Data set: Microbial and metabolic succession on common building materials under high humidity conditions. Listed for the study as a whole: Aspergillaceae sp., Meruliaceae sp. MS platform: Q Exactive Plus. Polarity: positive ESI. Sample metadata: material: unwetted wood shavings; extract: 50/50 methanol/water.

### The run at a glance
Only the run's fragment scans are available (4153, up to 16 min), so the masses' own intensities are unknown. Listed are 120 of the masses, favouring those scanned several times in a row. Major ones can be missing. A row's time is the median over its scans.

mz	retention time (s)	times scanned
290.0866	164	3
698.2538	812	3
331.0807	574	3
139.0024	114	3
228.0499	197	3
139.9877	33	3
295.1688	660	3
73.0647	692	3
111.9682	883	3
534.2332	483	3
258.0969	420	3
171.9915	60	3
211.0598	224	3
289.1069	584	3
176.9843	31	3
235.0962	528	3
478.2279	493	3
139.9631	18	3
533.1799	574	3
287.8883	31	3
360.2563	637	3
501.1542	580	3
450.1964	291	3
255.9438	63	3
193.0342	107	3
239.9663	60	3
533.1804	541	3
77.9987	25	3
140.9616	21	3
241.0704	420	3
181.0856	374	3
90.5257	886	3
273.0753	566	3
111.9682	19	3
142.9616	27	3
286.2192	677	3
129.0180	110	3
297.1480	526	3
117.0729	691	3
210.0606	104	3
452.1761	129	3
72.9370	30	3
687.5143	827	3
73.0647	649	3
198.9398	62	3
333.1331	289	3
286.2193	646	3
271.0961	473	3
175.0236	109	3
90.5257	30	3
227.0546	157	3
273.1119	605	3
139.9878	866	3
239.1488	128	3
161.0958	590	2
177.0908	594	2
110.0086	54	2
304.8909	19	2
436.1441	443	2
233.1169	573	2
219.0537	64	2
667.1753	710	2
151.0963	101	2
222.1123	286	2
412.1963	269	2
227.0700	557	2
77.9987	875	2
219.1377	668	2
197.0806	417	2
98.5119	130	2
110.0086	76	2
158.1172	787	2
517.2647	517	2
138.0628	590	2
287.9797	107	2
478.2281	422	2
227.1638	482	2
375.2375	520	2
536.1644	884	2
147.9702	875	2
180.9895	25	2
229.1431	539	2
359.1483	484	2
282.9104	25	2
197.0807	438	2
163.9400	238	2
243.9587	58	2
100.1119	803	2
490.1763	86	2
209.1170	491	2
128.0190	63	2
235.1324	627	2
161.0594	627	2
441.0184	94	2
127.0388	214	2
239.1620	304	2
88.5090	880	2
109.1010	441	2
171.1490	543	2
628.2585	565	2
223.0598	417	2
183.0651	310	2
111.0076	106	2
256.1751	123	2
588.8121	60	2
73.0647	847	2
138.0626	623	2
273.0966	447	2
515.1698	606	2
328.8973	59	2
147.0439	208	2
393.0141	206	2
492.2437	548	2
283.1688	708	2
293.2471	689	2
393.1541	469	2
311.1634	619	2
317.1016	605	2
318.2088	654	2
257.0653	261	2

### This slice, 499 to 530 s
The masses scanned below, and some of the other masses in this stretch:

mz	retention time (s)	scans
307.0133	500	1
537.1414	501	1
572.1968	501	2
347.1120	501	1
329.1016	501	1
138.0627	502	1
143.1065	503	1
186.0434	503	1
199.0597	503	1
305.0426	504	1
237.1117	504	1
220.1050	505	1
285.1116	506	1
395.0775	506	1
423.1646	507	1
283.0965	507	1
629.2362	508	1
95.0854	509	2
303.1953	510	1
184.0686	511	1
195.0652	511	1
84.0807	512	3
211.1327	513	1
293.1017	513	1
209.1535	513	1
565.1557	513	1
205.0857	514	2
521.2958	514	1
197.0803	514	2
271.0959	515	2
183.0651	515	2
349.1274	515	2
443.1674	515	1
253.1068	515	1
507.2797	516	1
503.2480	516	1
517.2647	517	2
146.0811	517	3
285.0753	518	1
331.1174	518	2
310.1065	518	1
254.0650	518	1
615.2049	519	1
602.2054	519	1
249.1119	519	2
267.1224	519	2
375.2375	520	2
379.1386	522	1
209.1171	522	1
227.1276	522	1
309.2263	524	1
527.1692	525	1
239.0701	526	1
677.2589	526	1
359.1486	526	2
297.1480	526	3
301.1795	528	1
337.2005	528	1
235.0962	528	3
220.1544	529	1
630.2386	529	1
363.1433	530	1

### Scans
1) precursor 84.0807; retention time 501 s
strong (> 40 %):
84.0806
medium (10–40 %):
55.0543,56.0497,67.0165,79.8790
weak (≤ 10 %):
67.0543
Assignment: Likely formula C5H9N ([M+H]+, ion C5H10N+). (p = 0.91).
Chance of each structure for C5H9N [M+H]+:
- 2-methyl-5-azabicyclo[2.1.0]pentane, CC1CC2NC12: 0.28
- 1,2,3,6-Tetrahydropyridine, C1=CCNCC1: 0.15
- 2-methyl-1-azabicyclo[1.1.1]pentane, CC1C2CN1C2: 0.11
- something else: 0.46
Peaks:
- 55.0543 = C4H7+ loss of CH3N
- 56.0497 = C3H6N+ loss of C2H4
- 67.0543 = C5H7+ loss of NH3
- 84.0806 = C5H10N+ precursor

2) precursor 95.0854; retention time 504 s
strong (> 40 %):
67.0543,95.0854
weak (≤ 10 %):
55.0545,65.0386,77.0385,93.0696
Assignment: Composition C7H11+; not identified further. Possibly formed in the source. (p = 1.00).
Peaks:
- 55.0545 = C4H7+ loss of C3H4
- 65.0386 = C5H5+ loss of C2H6
- 67.0543 = C5H7+ loss of C2H4
- 95.0854 = C7H11+ precursor

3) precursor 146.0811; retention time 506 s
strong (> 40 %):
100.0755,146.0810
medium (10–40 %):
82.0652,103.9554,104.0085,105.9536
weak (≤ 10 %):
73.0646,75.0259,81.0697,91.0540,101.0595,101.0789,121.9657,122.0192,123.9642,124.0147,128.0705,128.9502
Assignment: Likely formula C6H11NO3 ([M+H]+, ion C6H12NO3+). (p = 0.97). Likely class: Carboxylic acids and derivatives.
Chance of each structure for C6H11NO3 [M+H]+:
- CN1CC(O)CC1C(=O)O: 0.06
- O=C(O)C1CCC(O)CN1: 0.06
- O=C(O)C1CC(O)CCN1: 0.03
- something else: 0.85
Peaks:
- 73.0646 = C4H9O+ loss of C2H3NO2
- 82.0652 = C5H8N+ loss of CH2O2 + H2O
- 100.0755 = C5H10NO+ loss of CH2O2
- 128.0705 = C6H10NO2+ loss of H2O
- 146.0810 = C6H12NO3+ precursor

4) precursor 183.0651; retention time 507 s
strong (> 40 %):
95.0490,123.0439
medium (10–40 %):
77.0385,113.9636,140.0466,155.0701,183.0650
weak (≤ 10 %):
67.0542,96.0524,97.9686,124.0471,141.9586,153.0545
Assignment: [M+H]+, C9H10O4, COc1cc(C=O)cc(OC)c1O, Syringaldehyde [level 2]. (Benzenoids / Phenols).
Peaks:
- 67.0542 = C5H7+
- 77.0385 = C6H5+ phenyl
- 95.0490 = C6H7O+ loss of C3H4O3
- 123.0439 = C7H7O2+ loss of C2H4O2
- 140.0466 = C7H8O3+•
- 155.0701 = C8H11O3+ loss of CO
- 183.0650 = C9H11O4+ precursor

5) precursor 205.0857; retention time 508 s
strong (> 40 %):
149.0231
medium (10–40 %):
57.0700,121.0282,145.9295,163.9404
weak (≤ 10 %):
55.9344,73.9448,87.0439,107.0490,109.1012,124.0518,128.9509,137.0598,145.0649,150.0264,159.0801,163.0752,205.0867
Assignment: Composition C12H13O3+; not identified further. (p = 1.00).
Peaks:
- 57.0700 = C4H9+
- 87.0439 = C4H7O2+
- 121.0282 = C7H5O2+ loss of C5H8O
- 137.0598 = C8H9O2+ loss of C4H4O
- 145.0649 = C10H9O+ loss of C2H4O2
- 149.0231 = C8H5O3+ loss of C4H8
- 159.0801 = C11H11O+ loss of CH2O2
- 163.0752 = C10H11O2+ loss of C2H2O
- 205.0867 = C12H13O3+ precursor

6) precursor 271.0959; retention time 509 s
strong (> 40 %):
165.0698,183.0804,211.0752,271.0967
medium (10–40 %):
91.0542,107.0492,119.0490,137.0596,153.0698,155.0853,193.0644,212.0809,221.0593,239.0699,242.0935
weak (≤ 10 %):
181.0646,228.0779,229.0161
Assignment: Composition C16H15O4+; not identified further. (p = 1.00). Likely class: Stilbenes.
Peaks:
- 91.0542 = C7H7+
- 107.0492 = C7H7O+
- 119.0490 = C8H7O+
- 137.0596 = C8H9O2+
- 153.0698 = C12H9+
- 155.0853 = C12H11+
- 165.0698 = C13H9+
- 181.0646 = C13H9O+ loss of C3H6O3
- 183.0804 = C13H11O+ loss of C3H4O3
- 193.0644 = C14H9O+ loss of C2H6O3
- 211.0752 = C14H11O2+ loss of C2H4O2
- 221.0593 = C15H9O2+
- 239.0699 = C15H11O3+ loss of CH4O
- 242.0935 = C15H14O3+•
- 271.0967 = C16H15O4+ precursor

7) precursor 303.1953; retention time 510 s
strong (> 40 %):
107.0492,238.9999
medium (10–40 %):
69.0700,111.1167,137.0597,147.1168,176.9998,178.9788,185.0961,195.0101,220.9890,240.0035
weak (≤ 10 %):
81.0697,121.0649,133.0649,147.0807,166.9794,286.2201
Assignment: Composition C19H27O3+; not identified further. Much of the strong signal is not assigned to this ion.

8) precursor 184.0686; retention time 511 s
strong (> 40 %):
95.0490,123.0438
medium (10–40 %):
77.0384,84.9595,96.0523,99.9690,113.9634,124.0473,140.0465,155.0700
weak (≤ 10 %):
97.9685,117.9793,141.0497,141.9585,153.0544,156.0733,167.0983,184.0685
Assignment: [M+H]+ of C9H10O4, probably Syringaldehyde, COc1cc(C=O)cc(OC)c1O. (p = 0.75) Likely class: Phenols. What was isolated is the M+1 isotope of that ion.

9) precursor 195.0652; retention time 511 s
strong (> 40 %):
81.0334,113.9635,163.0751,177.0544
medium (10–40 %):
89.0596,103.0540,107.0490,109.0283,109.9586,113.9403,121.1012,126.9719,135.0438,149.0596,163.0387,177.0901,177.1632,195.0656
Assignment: Likely formula C10H10O4 ([M+H]+, ion C10H11O4+). (p = 0.78).
Peaks:
- 81.0334 = C5H5O+
- 103.0540 = C8H7+ loss of C2H4O4
- 107.0490 = C7H7O+ loss of C3H4O3
- 109.0283 = C6H5O2+ loss of C4H6O2
- 135.0438 = C8H7O2+ loss of C2H4O2
- 149.0596 = C9H9O2+ loss of CH2O2
- 163.0387 = C9H7O3+ loss of CH4O
- 177.0544 = C10H9O3+ loss of H2O
- 195.0656 = C10H11O4+ precursor

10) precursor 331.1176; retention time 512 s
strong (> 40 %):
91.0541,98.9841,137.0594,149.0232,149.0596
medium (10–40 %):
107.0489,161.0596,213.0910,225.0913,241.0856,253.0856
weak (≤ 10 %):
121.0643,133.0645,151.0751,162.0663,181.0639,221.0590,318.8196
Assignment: Likely formula C18H18O6 ([M+H]+, ion C18H19O6+). (p = 0.88).
Peaks:
- 91.0541 = C7H7+
- 107.0489 = C7H7O+
- 121.0643 = C8H9O+
- 133.0645 = C9H9O+
- 137.0594 = C8H9O2+
- 149.0232 = C8H5O3+
- 149.0596 = C9H9O2+
- 151.0751 = C9H11O2+
- 161.0596 = C10H9O2+
- 181.0639 = C13H9O+
- 213.0910 = C14H13O2+
- 221.0590 = C15H9O2+
- 225.0913 = C15H13O2+
- 241.0856 = C15H13O3+ loss of C3H6O3
- 253.0856 = C16H13O3+ loss of C2H6O3

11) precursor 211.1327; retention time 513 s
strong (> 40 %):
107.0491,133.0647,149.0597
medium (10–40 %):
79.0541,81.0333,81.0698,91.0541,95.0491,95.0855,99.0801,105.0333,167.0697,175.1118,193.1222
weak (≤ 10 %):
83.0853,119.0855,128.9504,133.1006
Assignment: Composition C12H19O3+; not identified further. (p = 1.00).
Peaks:
- 79.0541 = C6H7+
- 81.0333 = C5H5O+
- 81.0698 = C6H9+
- 83.0853 = C6H11+
- 91.0541 = C7H7+
- 95.0491 = C6H7O+
- 95.0855 = C7H11+
- 99.0801 = C6H11O+
- 105.0333 = C7H5O+
- 107.0491 = C7H7O+
- 119.0855 = C9H11+ loss of C3H8O3
- 133.0647 = C9H9O+
- 133.1006 = C10H13+ loss of C2H6O3
- 149.0597 = C9H9O2+
- 167.0697 = C9H11O3+ loss of C3H8
- 175.1118 = C12H15O+ loss of 2 H2O
- 193.1222 = C12H17O2+ loss of H2O

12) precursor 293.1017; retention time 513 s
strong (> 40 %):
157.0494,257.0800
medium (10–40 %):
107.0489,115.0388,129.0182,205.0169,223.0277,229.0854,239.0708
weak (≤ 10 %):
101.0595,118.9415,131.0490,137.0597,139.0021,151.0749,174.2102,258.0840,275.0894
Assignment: Likely formula C15H16O6 ([M+H]+, ion C15H17O6+). (p = 0.97).
Chance of each structure for C15H16O6 [M+H]+:
- Altenuene, COc1cc(O)c2c(c1)C1=CC(O)C(O)CC1(C)OC2=O: 0.10
- something else: 0.90
Peaks:
- 107.0489 = C7H7O+
- 115.0388 = C5H7O3+
- 129.0182 = C5H5O4+
- 131.0490 = C9H7O+
- 137.0597 = C8H9O2+
- 157.0494 = C7H9O4+
- 229.0854 = C14H13O3+ loss of CH2O2 + H2O
- 239.0708 = C15H11O3+ loss of 3 H2O
- 257.0800 = C15H13O4+ loss of 2 H2O

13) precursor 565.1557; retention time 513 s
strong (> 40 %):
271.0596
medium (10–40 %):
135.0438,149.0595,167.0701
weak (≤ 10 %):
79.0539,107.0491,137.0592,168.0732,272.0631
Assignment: [M+H]+ of C26H28O14: Apiin, O=c1cc(-c2ccc(O)cc2)oc2cc(OC3OC(CO)C(O)C(O)C3OC3OCC(O)(CO)C3O)cc(O)c12, or an isomer much like it. (p = 0.95). Likely class: Flavonoids.
Peaks:
- 107.0491 = C7H7O+
- 135.0438 = C8H7O2+
- 137.0592 = C8H9O2+
- 149.0595 = C9H9O2+
- 167.0701 = C9H11O3+
- 271.0596 = C15H11O5+

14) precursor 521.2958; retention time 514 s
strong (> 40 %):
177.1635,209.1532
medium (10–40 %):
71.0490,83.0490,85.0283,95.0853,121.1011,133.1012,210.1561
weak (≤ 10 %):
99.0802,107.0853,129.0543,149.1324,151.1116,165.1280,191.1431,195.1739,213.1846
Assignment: Composition C25H45O11+; not identified further. (p = 0.99).
Peaks:
- 71.0490 = C4H7O+
- 83.0490 = C5H7O+
- 85.0283 = C4H5O2+
- 95.0853 = C7H11+
- 99.0802 = C6H11O+
- 107.0853 = C8H11+
- 121.1011 = C9H13+
- 129.0543 = C6H9O3+
- 133.1012 = C10H13+
- 149.1324 = C11H17+
- 151.1116 = C10H15O+
- 165.1280 = C11H17O+
- 177.1635 = C13H21+
- 191.1431 = C13H19O+
- 195.1739 = C13H23O+
- 209.1532 = C13H21O2+
- 213.1846 = C13H25O2+

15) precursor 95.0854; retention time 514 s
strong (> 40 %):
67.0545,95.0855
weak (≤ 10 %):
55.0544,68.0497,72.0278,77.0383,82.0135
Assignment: Composition C7H11+; not identified further. (p = 1.00).
Peaks:
- 55.0544 = C4H7+ loss of C3H4
- 67.0545 = C5H7+ loss of C2H4
- 95.0855 = C7H11+ precursor

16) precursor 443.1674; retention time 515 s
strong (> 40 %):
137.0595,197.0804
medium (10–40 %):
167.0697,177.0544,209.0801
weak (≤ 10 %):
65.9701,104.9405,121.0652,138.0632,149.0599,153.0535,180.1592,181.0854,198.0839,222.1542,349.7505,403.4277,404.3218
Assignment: Composition C22H28NaO8+; not identified further. (p = 0.90).
Peaks:
- 121.0652 = C8H9O+
- 137.0595 = C8H9O2+
- 167.0697 = C9H11O3+
- 177.0544 = C10H9O3+
- 181.0854 = C10H13O3+
- 197.0804 = C10H13O4+
- 209.0801 = C11H13O4+

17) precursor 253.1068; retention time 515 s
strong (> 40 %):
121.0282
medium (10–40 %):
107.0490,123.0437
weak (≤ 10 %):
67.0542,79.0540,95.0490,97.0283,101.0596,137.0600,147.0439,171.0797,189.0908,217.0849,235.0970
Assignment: Likely formula C13H16O5 ([M+H]+, ion C13H17O5+). (p = 0.93).
Peaks:
- 67.0542 = C5H7+
- 95.0490 = C6H7O+
- 97.0283 = C5H5O2+
- 107.0490 = C7H7O+
- 121.0282 = C7H5O2+
- 123.0437 = C7H7O2+
- 147.0439 = C9H7O2+
- 171.0797 = C12H11O+
- 217.0849 = C13H13O3+ loss of 2 H2O

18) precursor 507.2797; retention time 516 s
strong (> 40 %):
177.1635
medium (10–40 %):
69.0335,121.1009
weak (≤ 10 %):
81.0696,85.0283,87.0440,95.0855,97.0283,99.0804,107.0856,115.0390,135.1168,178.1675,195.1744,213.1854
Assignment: Composition C24H43O11+; not identified further. (p = 1.00).
Peaks:
- 69.0335 = C4H5O+
- 87.0440 = C4H7O2+
- 95.0855 = C7H11+
- 97.0283 = C5H5O2+
- 99.0804 = C6H11O+
- 107.0856 = C8H11+
- 115.0390 = C5H7O3+
- 121.1009 = C9H13+
- 177.1635 = C13H21+
- 195.1744 = C13H23O+
- 213.1854 = C13H25O2+

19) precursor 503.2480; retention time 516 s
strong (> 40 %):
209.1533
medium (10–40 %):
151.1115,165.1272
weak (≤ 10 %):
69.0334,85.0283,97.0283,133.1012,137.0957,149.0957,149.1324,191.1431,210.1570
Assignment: Composition C24H39O11+; not identified further. (p = 1.00). Likely class: Fatty Acyls.
Peaks:
- 85.0283 = C4H5O2+
- 133.1012 = C10H13+
- 137.0957 = C9H13O+
- 149.0957 = C10H13O+
- 151.1115 = C10H15O+
- 165.1272 = C11H17O+
- 191.1431 = C13H19O+
- 209.1533 = C13H21O2+

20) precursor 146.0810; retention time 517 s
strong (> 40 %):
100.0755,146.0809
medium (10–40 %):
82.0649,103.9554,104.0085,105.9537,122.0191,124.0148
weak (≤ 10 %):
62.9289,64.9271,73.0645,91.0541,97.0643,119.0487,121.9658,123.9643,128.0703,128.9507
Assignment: Likely formula C6H11NO3 ([M+H]+, ion C6H12NO3+). (p = 0.98). Likely class: Carboxylic acids and derivatives.
Chance of each structure for C6H11NO3 [M+H]+:
- CN1CC(O)CC1C(=O)O: 0.06
- O=C(O)C1CCC(O)CN1: 0.06
- O=C(O)C1CC(O)CCN1: 0.03
- something else: 0.85
Peaks:
- 73.0645 = C4H9O+ loss of C2H3NO2
- 82.0649 = C5H8N+ loss of CH2O2 + H2O
- 100.0755 = C5H10NO+ loss of CH2O2
- 128.0703 = C6H10NO2+ loss of H2O
- 146.0809 = C6H12NO3+ precursor

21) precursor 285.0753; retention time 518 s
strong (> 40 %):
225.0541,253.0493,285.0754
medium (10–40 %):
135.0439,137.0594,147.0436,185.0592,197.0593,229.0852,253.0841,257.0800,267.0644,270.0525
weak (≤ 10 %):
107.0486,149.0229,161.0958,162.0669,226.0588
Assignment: Likely formula C16H12O5 ([M+H]+, ion C16H13O5+). (p = 0.92).
Chance of each structure for C16H12O5 [M+H]+:
- COc1cc(C=C2C(=O)Oc3cc(O)ccc32)ccc1O: 0.06
- COc1cc(C=C2C(=O)Oc3ccc(O)cc32)ccc1O: 0.04
- COc1cc(C=C2Oc3cc(O)ccc3C2=O)ccc1O: 0.03
- something else: 0.87
Peaks:
- 107.0486 = C7H7O+
- 135.0439 = C8H7O2+
- 137.0594 = C8H9O2+
- 147.0436 = C9H7O2+
- 149.0229 = C8H5O3+
- 185.0592 = C12H9O2+
- 197.0593 = C13H9O2+ loss of C3H4O3
- 225.0541 = C14H9O3+ loss of C2H4O2
- 229.0852 = C14H13O3+ loss of C2O2
- 253.0493 = C15H9O4+ loss of CH4O
- 257.0800 = C15H13O4+ loss of CO
- 267.0644 = C16H11O4+ loss of H2O
- 270.0525 = C15H10O5+•
- 285.0754 = C16H13O5+ precursor

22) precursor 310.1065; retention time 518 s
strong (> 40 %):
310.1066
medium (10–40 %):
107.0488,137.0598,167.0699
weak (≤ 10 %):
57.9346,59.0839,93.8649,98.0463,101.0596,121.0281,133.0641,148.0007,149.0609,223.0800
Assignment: By mass alone: 101.0596 C5H9O2+. Ranked ion formulas (unconfirmed): C10H20N3O6S+ 0.22.

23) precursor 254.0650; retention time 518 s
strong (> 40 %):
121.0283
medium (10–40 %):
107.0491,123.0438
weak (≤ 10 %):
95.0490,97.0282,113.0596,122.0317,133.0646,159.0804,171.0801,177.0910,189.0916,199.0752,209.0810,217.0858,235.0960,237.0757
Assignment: Composition C11H12NO6+; not identified further. (p = 0.93).
Peaks:
- 97.0282 = C5H5O2+
- 107.0491 = C7H7O+
- 121.0283 = C7H5O2+
- 123.0438 = C7H7O2+
- 133.0646 = C9H9O+

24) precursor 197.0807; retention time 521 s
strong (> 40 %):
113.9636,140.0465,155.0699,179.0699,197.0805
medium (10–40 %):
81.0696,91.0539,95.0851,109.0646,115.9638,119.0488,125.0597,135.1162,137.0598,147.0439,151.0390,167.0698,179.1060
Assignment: Likely formula C10H12O4 ([M+H]+, ion C10H13O4+). (p = 0.80).
Peaks:
- 81.0696 = C6H9+
- 91.0539 = C7H7+
- 95.0851 = C7H11+
- 109.0646 = C7H9O+ loss of C3H4O3
- 119.0488 = C8H7O+ loss of C2H6O3
- 125.0597 = C7H9O2+ loss of C3H4O2
- 137.0598 = C8H9O2+ loss of C2H4O2
- 140.0465 = C7H8O3+•
- 147.0439 = C9H7O2+
- 151.0390 = C8H7O3+ loss of C2H6O
- 155.0699 = C8H11O3+ loss of C2H2O
- 167.0698 = C9H11O3+ loss of CH2O
- 179.0699 = C10H11O3+ loss of H2O
- 197.0805 = C10H13O4+ precursor

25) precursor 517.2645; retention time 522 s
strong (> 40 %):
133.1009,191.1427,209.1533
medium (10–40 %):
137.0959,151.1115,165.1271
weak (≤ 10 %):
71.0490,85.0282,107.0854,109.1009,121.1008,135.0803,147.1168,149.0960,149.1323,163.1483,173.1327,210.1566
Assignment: Tentatively Eriojaposide B, CC1=CC(=O)CC(C)(C)C1C=CC(C)OC1OC(COC2OC(C)C(O)C(O)C2O)C(O)C(O)C1O or a related isomer (C25H40O11, [M+H]+). (p = 0.51). Likely class: Fatty Acyls.
Peaks:
- 71.0490 = C4H7O+
- 85.0282 = C4H5O2+
- 107.0854 = C8H11+
- 121.1008 = C9H13+
- 133.1009 = C10H13+
- 137.0959 = C9H13O+
- 149.0960 = C10H13O+
- 149.1323 = C11H17+
- 151.1115 = C10H15O+
- 163.1483 = C12H19+
- 165.1271 = C11H17O+
- 173.1327 = C13H17+
- 191.1427 = C13H19O+
- 209.1533 = C13H21O2+

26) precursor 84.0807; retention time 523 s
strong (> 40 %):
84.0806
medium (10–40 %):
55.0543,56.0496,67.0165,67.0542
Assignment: Composition C5H10N+; not identified further. (p = 1.00).
Peaks:
- 55.0543 = C4H7+ loss of CH3N
- 56.0496 = C3H6N+ loss of C2H4
- 67.0542 = C5H7+ loss of NH3
- 84.0806 = C5H10N+ precursor

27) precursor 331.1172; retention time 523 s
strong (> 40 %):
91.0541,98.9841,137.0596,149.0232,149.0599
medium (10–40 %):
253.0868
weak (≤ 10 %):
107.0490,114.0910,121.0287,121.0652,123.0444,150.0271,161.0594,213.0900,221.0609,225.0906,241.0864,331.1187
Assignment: Likely formula C18H18O6 ([M+H]+, ion C18H19O6+). (p = 0.87).
Peaks:
- 91.0541 = C7H7+
- 107.0490 = C7H7O+
- 121.0287 = C7H5O2+
- 121.0652 = C8H9O+
- 123.0444 = C7H7O2+
- 137.0596 = C8H9O2+
- 149.0232 = C8H5O3+
- 149.0599 = C9H9O2+
- 161.0594 = C10H9O2+
- 213.0900 = C14H13O2+
- 225.0906 = C15H13O2+
- 241.0864 = C15H13O3+ loss of C3H6O3
- 253.0868 = C16H13O3+ loss of C2H6O3
- 331.1187 = C18H19O6+ precursor

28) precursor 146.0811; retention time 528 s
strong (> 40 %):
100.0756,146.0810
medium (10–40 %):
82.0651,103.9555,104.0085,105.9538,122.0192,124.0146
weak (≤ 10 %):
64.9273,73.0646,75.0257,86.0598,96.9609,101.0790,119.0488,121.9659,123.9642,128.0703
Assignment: Likely formula C6H11NO3 ([M+H]+, ion C6H12NO3+). (p = 0.98). Likely class: Carboxylic acids and derivatives.
Chance of each structure for C6H11NO3 [M+H]+:
- CN1CC(O)CC1C(=O)O: 0.06
- O=C(O)C1CCC(O)CN1: 0.06
- O=C(O)C1CC(O)CCN1: 0.03
- something else: 0.85
Peaks:
- 82.0651 = C5H8N+ loss of CH2O2 + H2O
- 100.0756 = C5H10NO+ loss of CH2O2
- 128.0703 = C6H10NO2+ loss of H2O
- 146.0810 = C6H12NO3+ precursor

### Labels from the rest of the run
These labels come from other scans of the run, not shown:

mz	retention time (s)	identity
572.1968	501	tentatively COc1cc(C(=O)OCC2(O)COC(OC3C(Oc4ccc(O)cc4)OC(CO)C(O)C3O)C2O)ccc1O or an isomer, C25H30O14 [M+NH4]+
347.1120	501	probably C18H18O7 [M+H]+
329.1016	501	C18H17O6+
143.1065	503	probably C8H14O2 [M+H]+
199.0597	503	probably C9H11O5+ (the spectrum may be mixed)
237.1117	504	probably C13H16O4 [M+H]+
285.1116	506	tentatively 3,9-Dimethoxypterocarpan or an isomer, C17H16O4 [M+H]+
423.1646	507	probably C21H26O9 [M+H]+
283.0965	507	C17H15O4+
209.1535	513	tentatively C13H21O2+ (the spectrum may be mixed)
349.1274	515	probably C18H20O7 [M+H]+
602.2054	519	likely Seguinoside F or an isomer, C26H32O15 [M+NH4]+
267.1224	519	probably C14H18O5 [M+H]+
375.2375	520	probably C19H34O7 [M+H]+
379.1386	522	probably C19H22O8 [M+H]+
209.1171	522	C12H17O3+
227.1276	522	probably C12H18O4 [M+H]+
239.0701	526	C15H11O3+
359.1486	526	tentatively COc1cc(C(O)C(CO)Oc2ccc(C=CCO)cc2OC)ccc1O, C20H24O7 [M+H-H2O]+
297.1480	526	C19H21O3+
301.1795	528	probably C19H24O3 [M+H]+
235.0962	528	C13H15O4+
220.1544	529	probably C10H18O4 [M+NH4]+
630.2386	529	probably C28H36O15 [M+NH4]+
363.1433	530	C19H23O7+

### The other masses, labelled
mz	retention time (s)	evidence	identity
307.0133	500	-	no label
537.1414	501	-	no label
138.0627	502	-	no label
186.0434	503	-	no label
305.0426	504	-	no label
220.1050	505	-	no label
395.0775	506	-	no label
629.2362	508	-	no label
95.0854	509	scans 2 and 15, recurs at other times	C7H11+ (perhaps background, or a peak's tail)
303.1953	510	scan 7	probably C19H27O3+ (the spectrum may be mixed)
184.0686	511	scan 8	perhaps an isotope peak of C9H11O4+
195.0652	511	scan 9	probably C10H10O4 [M+H]+
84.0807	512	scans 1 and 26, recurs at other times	probably C5H9N [M+H]+ (perhaps background, or a peak's tail)
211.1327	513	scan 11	C12H19O3+
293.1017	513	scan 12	probably C15H16O6 [M+H]+
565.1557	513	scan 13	Apiin or an isomer, C26H28O14 [M+H]+
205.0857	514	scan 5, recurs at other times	C12H13O3+ (perhaps background, or a peak's tail)
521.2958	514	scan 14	C25H45O11+
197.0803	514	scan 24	probably C10H12O4 [M+H]+
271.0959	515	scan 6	C16H15O4+
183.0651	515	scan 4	putatively Syringaldehyde, C9H10O4 [M+H]+
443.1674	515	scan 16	C22H28NaO8+
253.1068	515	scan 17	probably C13H16O5 [M+H]+
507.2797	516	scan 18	C24H43O11+
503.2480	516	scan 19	C24H39O11+
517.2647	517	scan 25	tentatively Eriojaposide B or an isomer, C25H40O11 [M+H]+
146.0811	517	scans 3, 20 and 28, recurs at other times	probably C6H11NO3 [M+H]+ (perhaps background, or a peak's tail)
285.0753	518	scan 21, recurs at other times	probably C16H12O5 [M+H]+ (perhaps background, or a peak's tail)
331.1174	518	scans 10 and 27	probably C18H18O6 [M+H]+
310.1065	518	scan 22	no label
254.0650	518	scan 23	C11H12NO6+
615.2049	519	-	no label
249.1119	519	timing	probably [M+H-H2O]+ of the molecule that gives 267.1224 (C14H18O5)
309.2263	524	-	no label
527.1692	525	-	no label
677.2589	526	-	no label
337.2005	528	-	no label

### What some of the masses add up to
- At 519 s, 2 masses probably come from one molecule, C14H18O5: 267.1224 [M+H]+ and 249.1119 [M+H-H2O]+.